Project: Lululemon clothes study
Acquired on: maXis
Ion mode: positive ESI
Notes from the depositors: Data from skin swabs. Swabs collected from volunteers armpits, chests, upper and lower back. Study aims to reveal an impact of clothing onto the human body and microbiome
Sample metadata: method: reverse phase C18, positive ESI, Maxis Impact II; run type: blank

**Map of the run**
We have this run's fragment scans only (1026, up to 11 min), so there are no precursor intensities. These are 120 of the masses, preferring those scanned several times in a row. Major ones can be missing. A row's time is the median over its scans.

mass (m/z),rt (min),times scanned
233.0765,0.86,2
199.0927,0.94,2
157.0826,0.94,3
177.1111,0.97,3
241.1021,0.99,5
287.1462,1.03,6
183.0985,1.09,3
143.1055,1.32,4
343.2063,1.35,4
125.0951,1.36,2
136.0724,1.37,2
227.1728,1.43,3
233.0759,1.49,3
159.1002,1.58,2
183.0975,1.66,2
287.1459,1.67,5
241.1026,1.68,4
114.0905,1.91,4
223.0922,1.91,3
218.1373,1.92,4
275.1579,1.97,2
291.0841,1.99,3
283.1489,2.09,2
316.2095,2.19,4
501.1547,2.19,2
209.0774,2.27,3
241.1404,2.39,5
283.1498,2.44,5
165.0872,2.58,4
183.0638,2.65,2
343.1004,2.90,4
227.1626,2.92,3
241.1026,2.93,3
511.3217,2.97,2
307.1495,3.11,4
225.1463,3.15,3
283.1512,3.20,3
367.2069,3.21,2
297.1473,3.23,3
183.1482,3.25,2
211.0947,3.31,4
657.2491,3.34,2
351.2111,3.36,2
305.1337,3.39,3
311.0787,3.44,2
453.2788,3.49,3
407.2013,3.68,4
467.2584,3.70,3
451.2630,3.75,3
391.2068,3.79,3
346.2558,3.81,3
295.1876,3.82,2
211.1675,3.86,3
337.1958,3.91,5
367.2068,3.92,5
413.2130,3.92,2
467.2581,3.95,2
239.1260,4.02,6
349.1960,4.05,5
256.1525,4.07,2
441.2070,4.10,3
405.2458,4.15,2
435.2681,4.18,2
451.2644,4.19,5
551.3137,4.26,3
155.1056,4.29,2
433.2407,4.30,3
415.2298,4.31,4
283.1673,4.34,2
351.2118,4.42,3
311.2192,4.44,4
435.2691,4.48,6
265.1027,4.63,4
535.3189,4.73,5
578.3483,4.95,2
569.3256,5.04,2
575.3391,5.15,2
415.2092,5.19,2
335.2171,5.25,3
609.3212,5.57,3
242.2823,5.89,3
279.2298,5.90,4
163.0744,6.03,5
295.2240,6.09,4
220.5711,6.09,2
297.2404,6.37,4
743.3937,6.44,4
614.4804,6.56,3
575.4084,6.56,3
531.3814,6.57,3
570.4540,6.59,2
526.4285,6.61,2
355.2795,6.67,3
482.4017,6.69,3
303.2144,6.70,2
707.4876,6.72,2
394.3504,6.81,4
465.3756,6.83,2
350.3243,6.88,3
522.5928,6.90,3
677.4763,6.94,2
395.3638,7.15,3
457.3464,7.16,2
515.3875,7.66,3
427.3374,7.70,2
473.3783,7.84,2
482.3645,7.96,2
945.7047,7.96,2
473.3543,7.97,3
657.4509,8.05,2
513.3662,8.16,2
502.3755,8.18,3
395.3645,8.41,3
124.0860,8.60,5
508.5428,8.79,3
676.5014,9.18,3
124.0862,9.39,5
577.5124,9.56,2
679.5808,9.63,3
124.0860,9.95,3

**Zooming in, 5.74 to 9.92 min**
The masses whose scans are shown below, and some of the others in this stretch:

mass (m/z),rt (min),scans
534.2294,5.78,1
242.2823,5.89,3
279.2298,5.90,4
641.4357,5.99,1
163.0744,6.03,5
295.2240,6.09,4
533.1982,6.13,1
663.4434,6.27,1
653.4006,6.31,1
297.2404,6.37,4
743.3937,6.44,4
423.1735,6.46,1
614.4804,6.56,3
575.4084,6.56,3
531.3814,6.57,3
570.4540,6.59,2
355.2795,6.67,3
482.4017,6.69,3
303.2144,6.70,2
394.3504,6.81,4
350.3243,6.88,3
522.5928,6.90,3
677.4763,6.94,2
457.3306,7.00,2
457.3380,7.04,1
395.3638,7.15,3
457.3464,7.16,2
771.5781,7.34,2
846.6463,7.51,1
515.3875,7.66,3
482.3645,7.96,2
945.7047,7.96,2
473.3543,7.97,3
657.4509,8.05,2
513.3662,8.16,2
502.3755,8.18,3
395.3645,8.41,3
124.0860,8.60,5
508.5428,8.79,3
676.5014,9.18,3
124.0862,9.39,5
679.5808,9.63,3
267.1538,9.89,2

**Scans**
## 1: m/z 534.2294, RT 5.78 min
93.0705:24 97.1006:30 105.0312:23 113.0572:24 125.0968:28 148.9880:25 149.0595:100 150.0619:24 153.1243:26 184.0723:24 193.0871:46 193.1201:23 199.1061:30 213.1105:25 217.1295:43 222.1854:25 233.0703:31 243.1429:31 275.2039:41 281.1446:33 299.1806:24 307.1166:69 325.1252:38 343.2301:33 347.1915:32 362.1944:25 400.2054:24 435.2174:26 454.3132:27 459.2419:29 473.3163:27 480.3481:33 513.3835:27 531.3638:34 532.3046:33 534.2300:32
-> By mass alone: 97.1006 C7H13+, 93.0705 C7H9+.

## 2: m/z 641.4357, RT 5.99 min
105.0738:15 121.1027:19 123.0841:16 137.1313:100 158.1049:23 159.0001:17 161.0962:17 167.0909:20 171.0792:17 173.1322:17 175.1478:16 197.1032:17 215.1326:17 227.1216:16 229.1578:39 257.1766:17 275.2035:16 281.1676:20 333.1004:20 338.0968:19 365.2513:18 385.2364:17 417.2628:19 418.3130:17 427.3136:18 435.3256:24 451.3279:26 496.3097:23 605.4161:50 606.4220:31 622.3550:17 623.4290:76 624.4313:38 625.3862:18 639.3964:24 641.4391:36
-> Precursor loses H2O to 623.4290, 2 H2O to 605.4161. By mass alone: 121.1027 C9H13+. Candidate ion formulas, none certain: C34H61N2O9+ 0.18.

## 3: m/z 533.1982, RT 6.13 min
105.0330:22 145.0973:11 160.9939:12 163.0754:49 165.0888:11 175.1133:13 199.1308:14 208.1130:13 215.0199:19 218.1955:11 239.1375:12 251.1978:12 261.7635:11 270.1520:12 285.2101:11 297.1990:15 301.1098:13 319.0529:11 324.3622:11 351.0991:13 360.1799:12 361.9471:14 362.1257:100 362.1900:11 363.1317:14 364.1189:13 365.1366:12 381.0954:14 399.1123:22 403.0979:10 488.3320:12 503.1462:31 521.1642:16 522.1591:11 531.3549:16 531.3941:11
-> Candidate ion formulas, none certain: C22H33N2O13+ 0.08.

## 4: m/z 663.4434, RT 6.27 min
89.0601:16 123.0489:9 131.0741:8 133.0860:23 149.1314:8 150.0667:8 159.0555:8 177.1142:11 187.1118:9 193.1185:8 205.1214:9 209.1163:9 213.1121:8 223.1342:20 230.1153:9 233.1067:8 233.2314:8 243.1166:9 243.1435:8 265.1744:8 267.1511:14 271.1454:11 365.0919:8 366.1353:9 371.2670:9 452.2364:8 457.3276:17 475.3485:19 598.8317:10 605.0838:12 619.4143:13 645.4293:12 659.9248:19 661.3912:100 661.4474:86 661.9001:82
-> Precursor loses H2O to 645.4293. By mass alone: 89.0601 C4H9O2+. Often a marker: 89.0601 (polyethylene glycol unit); isomers are possible.

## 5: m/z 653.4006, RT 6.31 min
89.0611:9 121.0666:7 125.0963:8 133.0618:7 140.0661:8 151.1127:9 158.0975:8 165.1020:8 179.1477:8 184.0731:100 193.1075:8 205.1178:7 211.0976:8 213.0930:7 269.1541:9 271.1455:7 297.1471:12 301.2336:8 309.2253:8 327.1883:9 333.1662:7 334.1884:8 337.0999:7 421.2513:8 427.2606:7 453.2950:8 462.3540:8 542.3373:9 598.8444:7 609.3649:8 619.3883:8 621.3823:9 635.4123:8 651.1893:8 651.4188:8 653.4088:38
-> By mass alone: 89.0611 C4H9O2+.

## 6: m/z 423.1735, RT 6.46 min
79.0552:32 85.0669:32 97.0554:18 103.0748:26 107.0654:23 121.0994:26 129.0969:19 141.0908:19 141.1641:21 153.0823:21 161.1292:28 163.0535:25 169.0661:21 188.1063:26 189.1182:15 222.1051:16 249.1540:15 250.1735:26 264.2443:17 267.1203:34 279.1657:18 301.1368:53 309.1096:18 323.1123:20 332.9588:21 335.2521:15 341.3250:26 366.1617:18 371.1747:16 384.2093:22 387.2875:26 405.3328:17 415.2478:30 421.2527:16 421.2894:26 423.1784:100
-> By mass alone: 141.1641 C10H21+, 79.0552 C6H7+.

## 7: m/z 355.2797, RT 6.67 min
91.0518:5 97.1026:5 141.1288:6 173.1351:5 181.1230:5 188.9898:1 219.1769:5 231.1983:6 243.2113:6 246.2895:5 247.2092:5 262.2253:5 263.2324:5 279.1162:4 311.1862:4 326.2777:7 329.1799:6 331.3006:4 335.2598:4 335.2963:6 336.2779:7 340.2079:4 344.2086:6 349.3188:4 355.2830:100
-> Best ion formula, uncertain: C21H39O4+. A better scan would help confirm this.

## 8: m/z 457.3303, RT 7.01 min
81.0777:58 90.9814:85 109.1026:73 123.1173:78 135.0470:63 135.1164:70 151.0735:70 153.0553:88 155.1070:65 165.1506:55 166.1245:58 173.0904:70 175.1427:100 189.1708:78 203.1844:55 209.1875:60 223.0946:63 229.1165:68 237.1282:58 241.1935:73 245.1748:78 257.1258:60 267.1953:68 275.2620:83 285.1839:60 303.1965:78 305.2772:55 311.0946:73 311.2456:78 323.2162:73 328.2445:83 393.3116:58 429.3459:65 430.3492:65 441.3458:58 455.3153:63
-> Best ion formula, uncertain: C29H45O4+. This spectrum alone may not be enough to confirm it. Much of the strong signal is not assigned to this ion.

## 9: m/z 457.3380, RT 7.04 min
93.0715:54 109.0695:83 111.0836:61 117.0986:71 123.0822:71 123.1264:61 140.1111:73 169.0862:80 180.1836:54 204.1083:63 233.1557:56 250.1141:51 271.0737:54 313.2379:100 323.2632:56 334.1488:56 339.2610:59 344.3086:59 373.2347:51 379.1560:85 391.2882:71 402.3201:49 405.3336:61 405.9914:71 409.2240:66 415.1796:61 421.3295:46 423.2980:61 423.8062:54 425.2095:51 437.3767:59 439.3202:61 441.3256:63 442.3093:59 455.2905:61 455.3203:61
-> By mass alone: 123.0822 C8H11O+, 93.0715 C7H9+.

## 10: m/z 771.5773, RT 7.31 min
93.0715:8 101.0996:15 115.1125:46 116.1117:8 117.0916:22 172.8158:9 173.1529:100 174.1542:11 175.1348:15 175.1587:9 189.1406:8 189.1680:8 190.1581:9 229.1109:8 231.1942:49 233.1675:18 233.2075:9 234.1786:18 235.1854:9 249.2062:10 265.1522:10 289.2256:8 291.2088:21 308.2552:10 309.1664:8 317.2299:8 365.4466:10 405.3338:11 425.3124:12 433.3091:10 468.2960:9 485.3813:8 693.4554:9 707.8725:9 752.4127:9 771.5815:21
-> Likely formula C40H82O13 ([M+H]+, ion C40H83O13+). Estimated probability 0.84. Class: Organooxygen compounds. A better scan would help confirm this.
Peak formulas, by exact mass: 771.5815 = C40H83O13+ (precursor); 425.3124 = C21H45O8+; 405.3338 = C26H45O3+; 291.2088 = C22H27+; 249.2062 = C13H29O4+; 231.1942 = C13H27O3+; 175.1348 = C9H19O3+; 173.1529 = C10H21O2+; 117.0916 = C6H13O2+; 115.1125 = C7H15O+; 93.0715 = C7H9+
Chance of each structure for C40H82O13 [M+H]+: CCCCOC(C)COC(C)COC(C)COC(C)COC(C)COC(C)COC(C)COC(C)COC(C)COC(C)COC(C)COC(C)CO, p=0.11; CCCCOCC(C)OCC(C)OCC(C)OCC(C)OCC(C)OCC(C)OCC(C)OCC(C)OCC(C)OCC(C)OCC(C)OCC(C)O, p=0.10; something else, p=0.79

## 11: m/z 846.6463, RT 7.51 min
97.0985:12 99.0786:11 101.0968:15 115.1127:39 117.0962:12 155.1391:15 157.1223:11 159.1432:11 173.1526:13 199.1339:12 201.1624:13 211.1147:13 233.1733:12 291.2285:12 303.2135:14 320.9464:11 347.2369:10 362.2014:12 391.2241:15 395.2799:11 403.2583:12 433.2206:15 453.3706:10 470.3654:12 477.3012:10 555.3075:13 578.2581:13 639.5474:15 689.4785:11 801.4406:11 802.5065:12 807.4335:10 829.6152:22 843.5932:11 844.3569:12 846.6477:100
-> Best ion formula, uncertain: C43H92NO14+. Another ion of the same compound would help confirm this.

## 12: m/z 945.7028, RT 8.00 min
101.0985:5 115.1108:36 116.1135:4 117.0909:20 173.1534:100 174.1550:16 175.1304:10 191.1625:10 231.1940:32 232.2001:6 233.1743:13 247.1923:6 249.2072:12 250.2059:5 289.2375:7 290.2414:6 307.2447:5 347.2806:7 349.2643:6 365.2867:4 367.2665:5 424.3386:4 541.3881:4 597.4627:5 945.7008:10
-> Best ion formula, uncertain: C49H101O16+. Estimated probability 0.53. Class: Organooxygen compounds.
Peak formulas, by exact mass: 945.7008 = C49H101O16+ (precursor); 597.4627 = C31H65O10+; 347.2806 = C19H39O5+; 289.2375 = C16H33O4+; 249.2072 = C13H29O4+; 247.1923 = C13H27O4+; 233.1743 = C12H25O4+; 231.1940 = C13H27O3+; 191.1625 = C10H23O3+; 173.1534 = C10H21O2+; 117.0909 = C6H13O2+; 115.1108 = C7H15O+
Chance of each structure for C49H100O16 [M+H]+: CCCCOC(C)COC(C)COC(C)COC(C)COC(C)COC(C)COC(C)COC(C)COC(C)COC(C)COC(C)COC(C)COC(C)COC(C)COC(C)CO, p=0.11; CCCCOCC(C)OCC(C)OCC(C)OCC(C)OCC(C)OCC(C)OCC(C)OCC(C)OCC(C)OCC(C)OCC(C)OCC(C)OCC(C)OCC(C)OCC(C)O (in silico), p=0.07; CC(C)COC(C)COC(C)COC(C)COC(C)COC(C)COC(C)COC(C)COC(C)COC(C)COC(C)COC(C)COC(C)COC(C)COC(C)COC(C)CO, p=0.06; something else, p=0.76

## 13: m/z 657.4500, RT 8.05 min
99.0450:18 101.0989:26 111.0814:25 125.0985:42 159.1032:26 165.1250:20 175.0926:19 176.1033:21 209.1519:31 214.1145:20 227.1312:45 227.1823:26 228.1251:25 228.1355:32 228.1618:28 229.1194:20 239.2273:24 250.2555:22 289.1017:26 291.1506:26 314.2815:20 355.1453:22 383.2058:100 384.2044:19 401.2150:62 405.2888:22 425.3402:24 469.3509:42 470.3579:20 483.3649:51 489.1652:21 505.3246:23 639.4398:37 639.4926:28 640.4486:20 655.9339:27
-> Best ion formula, uncertain: C36H65O10+. A better scan would help confirm this.

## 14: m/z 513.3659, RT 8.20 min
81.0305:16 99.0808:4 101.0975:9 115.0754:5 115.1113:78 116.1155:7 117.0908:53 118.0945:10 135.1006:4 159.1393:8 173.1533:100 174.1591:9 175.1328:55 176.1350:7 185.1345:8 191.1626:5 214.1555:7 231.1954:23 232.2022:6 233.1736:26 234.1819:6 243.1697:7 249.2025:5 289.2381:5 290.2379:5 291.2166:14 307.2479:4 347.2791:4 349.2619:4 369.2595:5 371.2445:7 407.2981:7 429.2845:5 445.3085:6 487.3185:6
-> Candidate ion formulas, none certain: C31H49N2O4+ 0.12.

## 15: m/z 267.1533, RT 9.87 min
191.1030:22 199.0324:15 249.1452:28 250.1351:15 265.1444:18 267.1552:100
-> Best ion formula, uncertain: C13H24NaO4+. A better scan would help confirm this. Estimated probability 0.67.
Peak formulas, by exact mass: 267.1552 = C13H24NaO4+ (precursor); 249.1452 = C13H22NaO3+ (loss of H2O); 191.1030 = C10H16NaO2+ (loss of C3H8O2)

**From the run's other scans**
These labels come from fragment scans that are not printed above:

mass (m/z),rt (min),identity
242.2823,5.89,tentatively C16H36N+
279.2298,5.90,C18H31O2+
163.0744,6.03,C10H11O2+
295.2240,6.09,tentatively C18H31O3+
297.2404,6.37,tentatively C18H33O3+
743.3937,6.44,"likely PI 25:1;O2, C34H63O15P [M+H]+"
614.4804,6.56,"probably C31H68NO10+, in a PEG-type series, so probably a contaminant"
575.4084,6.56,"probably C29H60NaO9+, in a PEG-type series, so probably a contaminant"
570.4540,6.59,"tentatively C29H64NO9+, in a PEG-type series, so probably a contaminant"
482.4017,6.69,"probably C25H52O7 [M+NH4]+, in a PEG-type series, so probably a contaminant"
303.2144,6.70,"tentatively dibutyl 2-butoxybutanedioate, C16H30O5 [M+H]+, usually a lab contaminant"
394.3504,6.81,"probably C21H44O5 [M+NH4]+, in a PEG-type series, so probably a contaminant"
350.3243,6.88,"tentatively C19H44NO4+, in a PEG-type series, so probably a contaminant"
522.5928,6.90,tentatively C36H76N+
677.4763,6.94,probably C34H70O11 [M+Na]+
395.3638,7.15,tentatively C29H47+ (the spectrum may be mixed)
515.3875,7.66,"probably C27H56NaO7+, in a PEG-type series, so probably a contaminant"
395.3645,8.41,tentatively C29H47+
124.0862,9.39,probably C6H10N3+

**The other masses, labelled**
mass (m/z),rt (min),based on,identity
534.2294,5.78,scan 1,unknown
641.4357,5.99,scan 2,unknown
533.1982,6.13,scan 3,unknown
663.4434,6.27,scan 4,unknown
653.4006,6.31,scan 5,unknown
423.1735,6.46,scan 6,unknown
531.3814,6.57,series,"probably a PEG-type polymer or detergent, one of a series with steps of C2H4O"
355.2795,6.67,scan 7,"tentatively C21H39O4+, in a PEG-type series, so probably a contaminant"
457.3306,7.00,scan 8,tentatively C29H45O4+ (the spectrum may be mixed)
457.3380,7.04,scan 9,unknown
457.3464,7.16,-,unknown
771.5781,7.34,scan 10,probably C40H82O13 [M+H]+
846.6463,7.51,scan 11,tentatively C43H92NO14+
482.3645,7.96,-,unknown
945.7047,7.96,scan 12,tentatively C49H101O16+
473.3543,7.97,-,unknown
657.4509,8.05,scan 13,tentatively C36H65O10+
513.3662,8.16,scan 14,unknown
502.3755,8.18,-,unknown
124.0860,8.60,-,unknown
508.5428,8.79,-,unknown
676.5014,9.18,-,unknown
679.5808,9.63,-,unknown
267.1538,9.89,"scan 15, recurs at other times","tentatively C13H24NaO4+ (perhaps background, or a peak's tail)"